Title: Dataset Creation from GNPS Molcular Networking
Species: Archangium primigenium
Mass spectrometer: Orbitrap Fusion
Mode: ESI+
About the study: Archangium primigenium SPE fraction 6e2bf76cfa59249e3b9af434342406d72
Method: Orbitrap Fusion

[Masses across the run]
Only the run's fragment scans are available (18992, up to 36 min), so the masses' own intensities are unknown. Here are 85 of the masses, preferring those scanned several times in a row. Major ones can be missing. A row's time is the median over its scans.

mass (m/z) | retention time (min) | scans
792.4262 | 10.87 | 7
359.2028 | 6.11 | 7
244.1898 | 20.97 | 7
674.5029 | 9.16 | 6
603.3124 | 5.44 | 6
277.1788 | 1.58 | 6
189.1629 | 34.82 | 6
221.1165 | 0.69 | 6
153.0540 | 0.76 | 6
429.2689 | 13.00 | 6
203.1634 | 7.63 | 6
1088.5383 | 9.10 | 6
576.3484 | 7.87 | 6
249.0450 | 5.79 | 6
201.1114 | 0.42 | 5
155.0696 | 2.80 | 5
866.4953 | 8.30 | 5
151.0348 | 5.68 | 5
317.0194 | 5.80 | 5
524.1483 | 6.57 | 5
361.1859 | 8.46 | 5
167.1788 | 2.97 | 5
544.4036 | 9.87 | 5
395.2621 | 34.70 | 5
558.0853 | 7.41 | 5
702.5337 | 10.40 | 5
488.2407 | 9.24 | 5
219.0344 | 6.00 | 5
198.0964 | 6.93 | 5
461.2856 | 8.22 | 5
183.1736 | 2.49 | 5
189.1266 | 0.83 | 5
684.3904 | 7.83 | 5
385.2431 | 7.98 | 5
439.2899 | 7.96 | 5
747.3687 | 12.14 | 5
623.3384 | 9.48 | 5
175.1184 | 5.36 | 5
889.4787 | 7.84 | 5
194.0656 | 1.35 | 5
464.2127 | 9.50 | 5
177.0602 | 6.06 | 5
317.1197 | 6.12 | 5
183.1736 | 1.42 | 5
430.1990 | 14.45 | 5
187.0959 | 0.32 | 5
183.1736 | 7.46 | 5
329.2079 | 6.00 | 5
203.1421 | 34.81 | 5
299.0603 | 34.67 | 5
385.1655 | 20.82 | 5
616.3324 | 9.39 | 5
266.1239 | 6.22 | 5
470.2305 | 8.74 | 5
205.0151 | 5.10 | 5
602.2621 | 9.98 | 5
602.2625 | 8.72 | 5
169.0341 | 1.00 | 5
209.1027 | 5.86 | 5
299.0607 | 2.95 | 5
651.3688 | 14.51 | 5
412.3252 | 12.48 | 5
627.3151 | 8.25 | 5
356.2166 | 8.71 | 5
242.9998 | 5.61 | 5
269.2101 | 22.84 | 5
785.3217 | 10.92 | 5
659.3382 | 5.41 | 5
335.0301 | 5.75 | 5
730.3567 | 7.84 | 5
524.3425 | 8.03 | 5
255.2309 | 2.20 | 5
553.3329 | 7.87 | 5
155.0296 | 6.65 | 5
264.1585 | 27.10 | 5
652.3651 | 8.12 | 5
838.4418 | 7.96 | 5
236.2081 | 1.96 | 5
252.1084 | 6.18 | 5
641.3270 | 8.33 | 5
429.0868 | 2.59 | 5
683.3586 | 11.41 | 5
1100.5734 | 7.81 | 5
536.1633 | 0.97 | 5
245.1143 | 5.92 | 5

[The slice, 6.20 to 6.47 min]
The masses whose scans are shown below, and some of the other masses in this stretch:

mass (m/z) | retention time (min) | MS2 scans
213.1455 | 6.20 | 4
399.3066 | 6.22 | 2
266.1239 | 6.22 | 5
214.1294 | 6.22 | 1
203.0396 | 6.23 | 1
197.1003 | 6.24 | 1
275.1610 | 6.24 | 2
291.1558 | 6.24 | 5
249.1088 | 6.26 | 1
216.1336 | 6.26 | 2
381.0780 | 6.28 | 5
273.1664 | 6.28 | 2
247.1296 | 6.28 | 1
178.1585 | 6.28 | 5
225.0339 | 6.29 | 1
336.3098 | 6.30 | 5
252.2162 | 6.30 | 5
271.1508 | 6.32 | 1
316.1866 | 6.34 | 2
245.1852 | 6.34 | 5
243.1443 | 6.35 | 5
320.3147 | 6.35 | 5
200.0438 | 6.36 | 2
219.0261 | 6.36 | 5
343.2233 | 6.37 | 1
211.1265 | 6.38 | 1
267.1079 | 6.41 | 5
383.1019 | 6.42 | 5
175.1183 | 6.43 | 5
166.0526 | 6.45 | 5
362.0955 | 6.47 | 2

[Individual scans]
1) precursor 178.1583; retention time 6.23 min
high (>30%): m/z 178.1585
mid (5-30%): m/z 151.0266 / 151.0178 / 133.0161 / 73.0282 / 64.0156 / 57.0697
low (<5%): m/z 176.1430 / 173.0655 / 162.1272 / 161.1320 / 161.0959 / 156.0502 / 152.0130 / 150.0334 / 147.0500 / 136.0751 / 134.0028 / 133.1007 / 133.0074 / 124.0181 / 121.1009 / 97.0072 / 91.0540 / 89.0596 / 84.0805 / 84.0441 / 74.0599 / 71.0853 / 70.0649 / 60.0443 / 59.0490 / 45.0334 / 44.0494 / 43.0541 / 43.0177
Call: Tentative composition C12H20N+. This spectrum alone may not be enough to confirm it.

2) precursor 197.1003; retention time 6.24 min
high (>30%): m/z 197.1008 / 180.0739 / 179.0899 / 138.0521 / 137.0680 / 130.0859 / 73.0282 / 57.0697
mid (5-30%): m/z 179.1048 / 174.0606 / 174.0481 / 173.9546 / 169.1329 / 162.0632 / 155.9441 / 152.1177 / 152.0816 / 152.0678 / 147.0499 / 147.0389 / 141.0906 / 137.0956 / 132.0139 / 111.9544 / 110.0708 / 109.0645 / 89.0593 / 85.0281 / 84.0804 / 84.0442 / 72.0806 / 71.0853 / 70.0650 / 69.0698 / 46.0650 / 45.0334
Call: [M+Na]+ of C6H14N4O2, probably Arginine, NC(N)=NCCCC(N)C(=O)O.
Peak assignments:
  197.1008 C6H14N4NaO2+ precursor
  180.0739 C6H11N3NaO2+
  179.0899 C6H12N4NaO+
  138.0521 C5H9NNaO2+
  137.0680 C5H10N2NaO+
  110.0708 C5H8N3+
  89.0593 C4H9O2+
  85.0281 C4H5O2+
  84.0804 C5H10N+
  84.0442 C4H6NO+
  73.0282 C3H5O2+
  72.0806 C4H10N+
  70.0650 C4H8N+
  57.0697 C4H9+
  46.0650 C2H8N+
  45.0334 C2H5O+
Possible structures for C6H14N4O2 [M+Na]+ (probability):
  Arginine, NC(N)=NCCCC(N)C(=O)O: 0.77
  something else: 0.23

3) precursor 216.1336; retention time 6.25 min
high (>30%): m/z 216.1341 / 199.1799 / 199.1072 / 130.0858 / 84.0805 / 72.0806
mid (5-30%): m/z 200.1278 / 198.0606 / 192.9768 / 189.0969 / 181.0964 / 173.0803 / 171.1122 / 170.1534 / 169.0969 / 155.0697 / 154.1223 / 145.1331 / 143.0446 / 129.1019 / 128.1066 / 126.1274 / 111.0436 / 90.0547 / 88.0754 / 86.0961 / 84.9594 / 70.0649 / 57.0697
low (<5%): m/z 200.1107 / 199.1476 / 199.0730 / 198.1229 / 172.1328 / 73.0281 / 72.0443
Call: Likely formula C9H17N3O3 ([M+H]+, ion C9H18N3O3+).
Peak assignments:
  216.1341 C9H18N3O3+ precursor
  199.1072 C9H15N2O3+
  198.1229 C9H16N3O2+
  181.0964 C9H13N2O2+
  171.1122 C8H15N2O2+
  169.0969 C8H13N2O2+
  155.0697 C8H11O3+
  145.1331 C7H17N2O+
  143.0446 C5H7N2O3+
  130.0858 C6H12NO2+
  129.1019 C6H13N2O+
  128.1066 C7H14NO+
  126.1274 C8H16N+
  111.0436 C6H7O2+
  90.0547 C3H8NO2+
  88.0754 C4H10NO+
  86.0961 C5H12N+
  84.0805 C5H10N+
  72.0806 C4H10N+
  72.0443 C3H6NO+
  70.0649 C4H8N+
  57.0697 C4H9+

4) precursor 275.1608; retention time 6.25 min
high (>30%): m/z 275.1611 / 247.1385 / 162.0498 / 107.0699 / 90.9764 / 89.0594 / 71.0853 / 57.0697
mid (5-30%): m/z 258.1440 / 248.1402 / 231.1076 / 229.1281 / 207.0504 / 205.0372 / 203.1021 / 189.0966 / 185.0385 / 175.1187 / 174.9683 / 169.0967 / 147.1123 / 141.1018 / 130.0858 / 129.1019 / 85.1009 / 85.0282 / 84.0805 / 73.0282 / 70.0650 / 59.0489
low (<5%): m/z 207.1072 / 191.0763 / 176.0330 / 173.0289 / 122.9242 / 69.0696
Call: Fragments with one fitting formula: 169.0967 C8H13N2O2+, 147.1123 C6H15N2O2+, 141.1018 C7H13N2O+, 130.0858 C6H12NO2+, 129.1019 C6H13N2O+, 107.0699 C4H11O3+, 89.0594 C4H9O2+, 85.1009 C6H13+, 85.0282 C4H5O2+, 84.0805 C5H10N+, 73.0282 C3H5O2+, 71.0853 C5H11+, 70.0650 C4H8N+, 69.0696 C5H9+, 59.0489 C3H7O+, 57.0697 C4H9+.

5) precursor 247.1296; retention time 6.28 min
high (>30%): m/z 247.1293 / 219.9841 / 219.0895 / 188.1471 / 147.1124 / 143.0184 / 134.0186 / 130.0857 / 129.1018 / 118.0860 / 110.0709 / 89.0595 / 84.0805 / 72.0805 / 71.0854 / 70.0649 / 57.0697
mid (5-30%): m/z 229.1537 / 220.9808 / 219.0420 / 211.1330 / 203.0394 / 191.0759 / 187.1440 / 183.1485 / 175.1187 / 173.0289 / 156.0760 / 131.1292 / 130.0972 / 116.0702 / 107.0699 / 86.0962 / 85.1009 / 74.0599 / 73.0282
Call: Fragments with one fitting formula: 147.1124 C6H15N2O2+, 130.0857 C6H12NO2+, 129.1018 C6H13N2O+, 118.0860 C5H12NO2+, 116.0702 C5H10NO2+, 110.0709 C5H8N3+, 107.0699 C4H11O3+, 89.0595 C4H9O2+, 86.0962 C5H12N+, 85.1009 C6H13+, 84.0805 C5H10N+, 74.0599 C3H8NO+, 73.0282 C3H5O2+, 72.0805 C4H10N+, 71.0854 C5H11+, 70.0649 C4H8N+, 57.0697 C4H9+.

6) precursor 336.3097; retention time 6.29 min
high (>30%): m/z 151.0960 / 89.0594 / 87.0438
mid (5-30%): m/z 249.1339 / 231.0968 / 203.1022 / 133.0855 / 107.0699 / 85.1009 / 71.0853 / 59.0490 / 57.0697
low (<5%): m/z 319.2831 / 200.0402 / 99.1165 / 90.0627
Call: [M+NH4]+ of C18H38O4; probably Triethylene Glycol Monododecyl Ether, CCCCCCCCCCCCOCCOCCOCCO or a near isomer. Likely class: Organooxygen compounds.
Peak assignments:
  151.0960 C6H15O4+
  107.0699 C4H11O3+
  87.0438 C4H7O2+
  85.1009 C6H13+
  71.0853 C5H11+
  59.0490 C3H7O+
  57.0697 C4H9+
Possible structures for C18H38O4 [M+NH4]+ (probability):
  Triethylene Glycol Monododecyl Ether, CCCCCCCCCCCCOCCOCCOCCO: 0.50
  something else: 0.50

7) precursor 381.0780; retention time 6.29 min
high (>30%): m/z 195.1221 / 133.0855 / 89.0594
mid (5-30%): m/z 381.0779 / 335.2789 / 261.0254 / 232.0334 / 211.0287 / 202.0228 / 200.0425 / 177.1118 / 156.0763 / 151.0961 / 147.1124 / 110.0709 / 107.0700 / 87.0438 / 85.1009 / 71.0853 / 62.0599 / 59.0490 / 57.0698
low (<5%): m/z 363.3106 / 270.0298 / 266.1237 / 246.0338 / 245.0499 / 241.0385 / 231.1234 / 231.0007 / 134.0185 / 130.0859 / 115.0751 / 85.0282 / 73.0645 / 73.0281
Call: Fragments with one fitting formula: 156.0763 C6H10N3O2+, 151.0961 C6H15O4+, 147.1124 C6H15N2O2+, 133.0855 C6H13O3+, 110.0709 C5H8N3+, 107.0700 C4H11O3+, 89.0594 C4H9O2+, 87.0438 C4H7O2+, 85.1009 C6H13+, 71.0853 C5H11+, 62.0599 C2H8NO+, 59.0490 C3H7O+, 57.0698 C4H9+.

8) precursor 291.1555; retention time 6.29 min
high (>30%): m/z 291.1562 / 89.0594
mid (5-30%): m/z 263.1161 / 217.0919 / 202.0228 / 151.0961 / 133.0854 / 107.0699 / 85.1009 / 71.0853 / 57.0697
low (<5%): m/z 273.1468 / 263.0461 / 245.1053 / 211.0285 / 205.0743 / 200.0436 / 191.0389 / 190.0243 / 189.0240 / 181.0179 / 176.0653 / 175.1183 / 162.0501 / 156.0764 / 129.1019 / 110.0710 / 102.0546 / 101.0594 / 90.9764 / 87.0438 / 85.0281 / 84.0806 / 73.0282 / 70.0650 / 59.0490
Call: Fragments with one fitting formula: 151.0961 C6H15O4+, 133.0854 C6H13O3+, 107.0699 C4H11O3+, 89.0594 C4H9O2+, 85.1009 C6H13+, 84.0806 C5H10N+, 73.0282 C3H5O2+, 71.0853 C5H11+, 59.0490 C3H7O+, 57.0697 C4H9+. Tentative formulas, best first: C15H24NaO4+, score 0.15.

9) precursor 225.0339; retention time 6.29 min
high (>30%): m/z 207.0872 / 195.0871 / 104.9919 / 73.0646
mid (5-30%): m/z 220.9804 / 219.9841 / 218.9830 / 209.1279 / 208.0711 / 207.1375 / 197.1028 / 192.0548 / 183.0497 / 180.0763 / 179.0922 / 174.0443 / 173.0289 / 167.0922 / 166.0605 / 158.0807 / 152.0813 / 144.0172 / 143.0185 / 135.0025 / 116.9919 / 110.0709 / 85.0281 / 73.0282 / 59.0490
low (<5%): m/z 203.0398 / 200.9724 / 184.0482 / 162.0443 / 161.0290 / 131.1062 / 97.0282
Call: Fragments with one fitting formula: 85.0281 C4H5O2+, 73.0282 C3H5O2+, 59.0490 C3H7O+.

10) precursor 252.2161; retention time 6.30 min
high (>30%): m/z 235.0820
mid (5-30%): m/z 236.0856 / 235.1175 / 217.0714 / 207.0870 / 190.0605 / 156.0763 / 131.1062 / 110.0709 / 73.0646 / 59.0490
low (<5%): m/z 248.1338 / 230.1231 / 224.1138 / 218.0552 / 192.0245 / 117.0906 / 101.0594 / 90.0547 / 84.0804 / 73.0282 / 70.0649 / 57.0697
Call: Composition C12H30NO4+; not identified further. This scan alone may not settle the call. Some main peaks are unassigned, so the spectrum may be mixed.

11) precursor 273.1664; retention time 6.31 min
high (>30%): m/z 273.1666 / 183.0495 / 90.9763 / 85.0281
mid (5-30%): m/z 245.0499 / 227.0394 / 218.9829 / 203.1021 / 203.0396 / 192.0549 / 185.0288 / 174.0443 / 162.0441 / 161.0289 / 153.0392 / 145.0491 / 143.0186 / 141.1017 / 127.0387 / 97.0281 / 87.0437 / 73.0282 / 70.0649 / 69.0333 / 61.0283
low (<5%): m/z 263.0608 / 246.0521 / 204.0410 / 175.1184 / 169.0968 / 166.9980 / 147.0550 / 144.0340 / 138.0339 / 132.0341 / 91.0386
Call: Fragments with one fitting formula: 141.1017 C7H13N2O+, 91.0386 C3H7O3+, 73.0282 C3H5O2+, 70.0649 C4H8N+, 69.0333 C4H5O+, 61.0283 C2H5O2+.

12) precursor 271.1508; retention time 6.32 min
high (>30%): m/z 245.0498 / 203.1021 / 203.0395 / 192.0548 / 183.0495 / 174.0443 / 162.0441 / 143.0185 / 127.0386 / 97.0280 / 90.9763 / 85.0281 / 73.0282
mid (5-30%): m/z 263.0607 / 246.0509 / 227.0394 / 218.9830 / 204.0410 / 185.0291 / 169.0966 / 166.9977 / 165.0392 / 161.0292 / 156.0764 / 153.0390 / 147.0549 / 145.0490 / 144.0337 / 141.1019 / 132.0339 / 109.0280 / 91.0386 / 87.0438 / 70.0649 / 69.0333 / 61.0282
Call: Fragments with one fitting formula: 156.0764 C6H10N3O2+, 141.1019 C7H13N2O+, 91.0386 C3H7O3+, 87.0438 C4H7O2+, 73.0282 C3H5O2+, 70.0649 C4H8N+, 69.0333 C4H5O+, 61.0282 C2H5O2+.

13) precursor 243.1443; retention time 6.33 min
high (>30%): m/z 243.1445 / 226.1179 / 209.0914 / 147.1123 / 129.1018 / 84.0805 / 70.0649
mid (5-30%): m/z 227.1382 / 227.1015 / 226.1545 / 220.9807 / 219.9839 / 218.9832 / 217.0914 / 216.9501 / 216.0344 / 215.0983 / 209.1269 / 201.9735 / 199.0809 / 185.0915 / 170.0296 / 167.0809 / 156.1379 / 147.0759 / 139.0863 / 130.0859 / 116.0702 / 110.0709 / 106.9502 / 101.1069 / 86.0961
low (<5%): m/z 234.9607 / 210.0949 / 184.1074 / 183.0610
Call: Tentative composition C10H19N4O3+. Likely class: Carboxylic acids and derivatives.
Peak assignments:
  243.1445 C10H19N4O3+ precursor
  226.1179 C10H16N3O3+
  199.0809 C7H11N4O3+
  185.0915 C8H13N2O3+
  184.1074 C8H14N3O2+
  167.0809 C8H11N2O2+
  156.1379 C9H18NO+
  147.1123 C6H15N2O2+
  147.0759 C5H11N2O3+
  139.0863 C7H11N2O+
  130.0859 C6H12NO2+
  129.1018 C6H13N2O+
  116.0702 C5H10NO2+
  110.0709 C5H8N3+
  101.1069 C5H13N2+
  86.0961 C5H12N+
  84.0805 C5H10N+
  70.0649 C4H8N+

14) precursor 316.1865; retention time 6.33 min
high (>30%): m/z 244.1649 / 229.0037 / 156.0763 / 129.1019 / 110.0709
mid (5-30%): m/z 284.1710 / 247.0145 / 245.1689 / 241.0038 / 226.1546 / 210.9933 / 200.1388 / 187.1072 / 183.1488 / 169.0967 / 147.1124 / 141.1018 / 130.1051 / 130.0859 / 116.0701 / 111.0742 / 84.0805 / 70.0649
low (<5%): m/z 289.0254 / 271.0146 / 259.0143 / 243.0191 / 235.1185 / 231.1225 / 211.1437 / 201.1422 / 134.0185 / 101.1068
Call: Fragments with one fitting formula: 169.0967 C8H13N2O2+, 156.0763 C6H10N3O2+, 147.1124 C6H15N2O2+, 141.1018 C7H13N2O+, 130.0859 C6H12NO2+, 129.1019 C6H13N2O+, 116.0701 C5H10NO2+, 110.0709 C5H8N3+, 84.0805 C5H10N+, 70.0649 C4H8N+.

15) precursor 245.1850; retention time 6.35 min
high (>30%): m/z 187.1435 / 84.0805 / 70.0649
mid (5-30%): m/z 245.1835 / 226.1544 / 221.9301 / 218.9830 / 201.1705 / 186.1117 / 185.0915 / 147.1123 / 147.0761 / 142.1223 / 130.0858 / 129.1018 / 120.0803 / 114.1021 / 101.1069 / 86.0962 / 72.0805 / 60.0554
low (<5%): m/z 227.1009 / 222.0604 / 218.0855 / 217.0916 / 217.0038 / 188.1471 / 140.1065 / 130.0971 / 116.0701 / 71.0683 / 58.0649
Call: Likely formula C12H24N2O3 ([M+H]+, ion C12H25N2O3+).
Peak assignments:
  245.1835 C12H25N2O3+ precursor
  187.1435 C9H19N2O2+
  186.1117 C9H16NO3+
  147.1123 C6H15N2O2+
  147.0761 C5H11N2O3+
  142.1223 C8H16NO+
  140.1065 C8H14NO+
  130.0858 C6H12NO2+
  129.1018 C6H13N2O+
  120.0803 C8H10N+
  101.1069 C5H13N2+
  86.0962 C5H12N+
  84.0805 C5H10N+
  72.0805 C4H10N+
  70.0649 C4H8N+

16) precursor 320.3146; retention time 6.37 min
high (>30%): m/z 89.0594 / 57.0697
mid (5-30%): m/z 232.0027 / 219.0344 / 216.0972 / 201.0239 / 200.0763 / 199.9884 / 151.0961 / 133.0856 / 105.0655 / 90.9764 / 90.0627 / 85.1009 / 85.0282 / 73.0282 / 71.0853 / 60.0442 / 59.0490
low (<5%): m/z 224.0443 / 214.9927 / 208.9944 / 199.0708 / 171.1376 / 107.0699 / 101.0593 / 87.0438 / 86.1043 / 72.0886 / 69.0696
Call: Tentative composition C18H42NO3+.
Peak assignments:
  85.1009 C6H13+
  73.0282 C3H5O2+
  71.0853 C5H11+
  59.0490 C3H7O+
  57.0697 C4H9+
Possible structures for C18H38O3 [M+NH4]+ (probability):
  2-(2-tetradecoxyethoxy)ethanol, CCCCCCCCCCCCCCOCCOCCO: 0.22
  something else: 0.78

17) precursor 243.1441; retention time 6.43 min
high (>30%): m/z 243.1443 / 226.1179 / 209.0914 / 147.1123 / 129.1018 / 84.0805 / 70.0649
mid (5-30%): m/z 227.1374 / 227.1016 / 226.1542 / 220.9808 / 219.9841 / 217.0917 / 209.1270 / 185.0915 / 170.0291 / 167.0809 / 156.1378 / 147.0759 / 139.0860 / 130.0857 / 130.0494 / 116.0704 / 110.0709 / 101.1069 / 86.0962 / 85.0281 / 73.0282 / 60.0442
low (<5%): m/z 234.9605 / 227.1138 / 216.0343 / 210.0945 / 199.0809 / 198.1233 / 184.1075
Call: Tentative composition C10H19N4O3+. Likely class: Carboxylic acids and derivatives.
Peak assignments:
  243.1443 C10H19N4O3+ precursor
  227.1138 C9H15N4O3+
  226.1179 C10H16N3O3+
  199.0809 C7H11N4O3+
  198.1233 C9H16N3O2+
  185.0915 C8H13N2O3+
  184.1075 C8H14N3O2+
  167.0809 C8H11N2O2+
  156.1378 C9H18NO+
  147.1123 C6H15N2O2+
  147.0759 C5H11N2O3+
  139.0860 C7H11N2O+
  130.0857 C6H12NO2+
  130.0494 C5H8NO3+
  129.1018 C6H13N2O+
  116.0704 C5H10NO2+
  110.0709 C5H8N3+
  101.1069 C5H13N2+
  86.0962 C5H12N+
  85.0281 C4H5O2+
  84.0805 C5H10N+
  73.0282 C3H5O2+
  70.0649 C4H8N+
  60.0442 C2H6NO+

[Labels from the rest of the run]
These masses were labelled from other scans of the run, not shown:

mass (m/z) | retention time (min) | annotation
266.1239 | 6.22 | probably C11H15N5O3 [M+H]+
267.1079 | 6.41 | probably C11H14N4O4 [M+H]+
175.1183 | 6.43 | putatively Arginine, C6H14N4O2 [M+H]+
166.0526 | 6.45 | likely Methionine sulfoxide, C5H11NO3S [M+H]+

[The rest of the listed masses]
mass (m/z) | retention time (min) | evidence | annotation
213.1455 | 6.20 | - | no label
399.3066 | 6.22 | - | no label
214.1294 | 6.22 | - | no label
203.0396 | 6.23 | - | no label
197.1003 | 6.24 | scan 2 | likely Arginine, C6H14N4O2 [M+Na]+
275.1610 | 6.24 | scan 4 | no label
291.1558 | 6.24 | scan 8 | no label
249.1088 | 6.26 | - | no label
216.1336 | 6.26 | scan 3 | probably C9H17N3O3 [M+H]+
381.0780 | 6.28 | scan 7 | no label
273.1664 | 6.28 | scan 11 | no label
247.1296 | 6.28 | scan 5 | no label
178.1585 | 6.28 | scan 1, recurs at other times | tentatively C12H20N+ (perhaps background, or a peak's tail)
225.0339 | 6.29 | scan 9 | no label
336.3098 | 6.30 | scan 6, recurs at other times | likely Triethylene Glycol Monododecyl Ether or an isomer, C18H38O4 [M+NH4]+, usually a lab contaminant (perhaps background, or a peak's tail)
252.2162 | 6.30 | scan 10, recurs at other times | probably C12H30NO4+ (the spectrum may be mixed) (perhaps background, or a peak's tail)
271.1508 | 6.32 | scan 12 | no label
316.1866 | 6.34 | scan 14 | no label
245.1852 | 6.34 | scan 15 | probably C12H24N2O3 [M+H]+
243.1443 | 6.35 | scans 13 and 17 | tentatively C10H19N4O3+
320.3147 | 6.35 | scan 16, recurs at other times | tentatively C18H42NO3+ (perhaps background, or a peak's tail)
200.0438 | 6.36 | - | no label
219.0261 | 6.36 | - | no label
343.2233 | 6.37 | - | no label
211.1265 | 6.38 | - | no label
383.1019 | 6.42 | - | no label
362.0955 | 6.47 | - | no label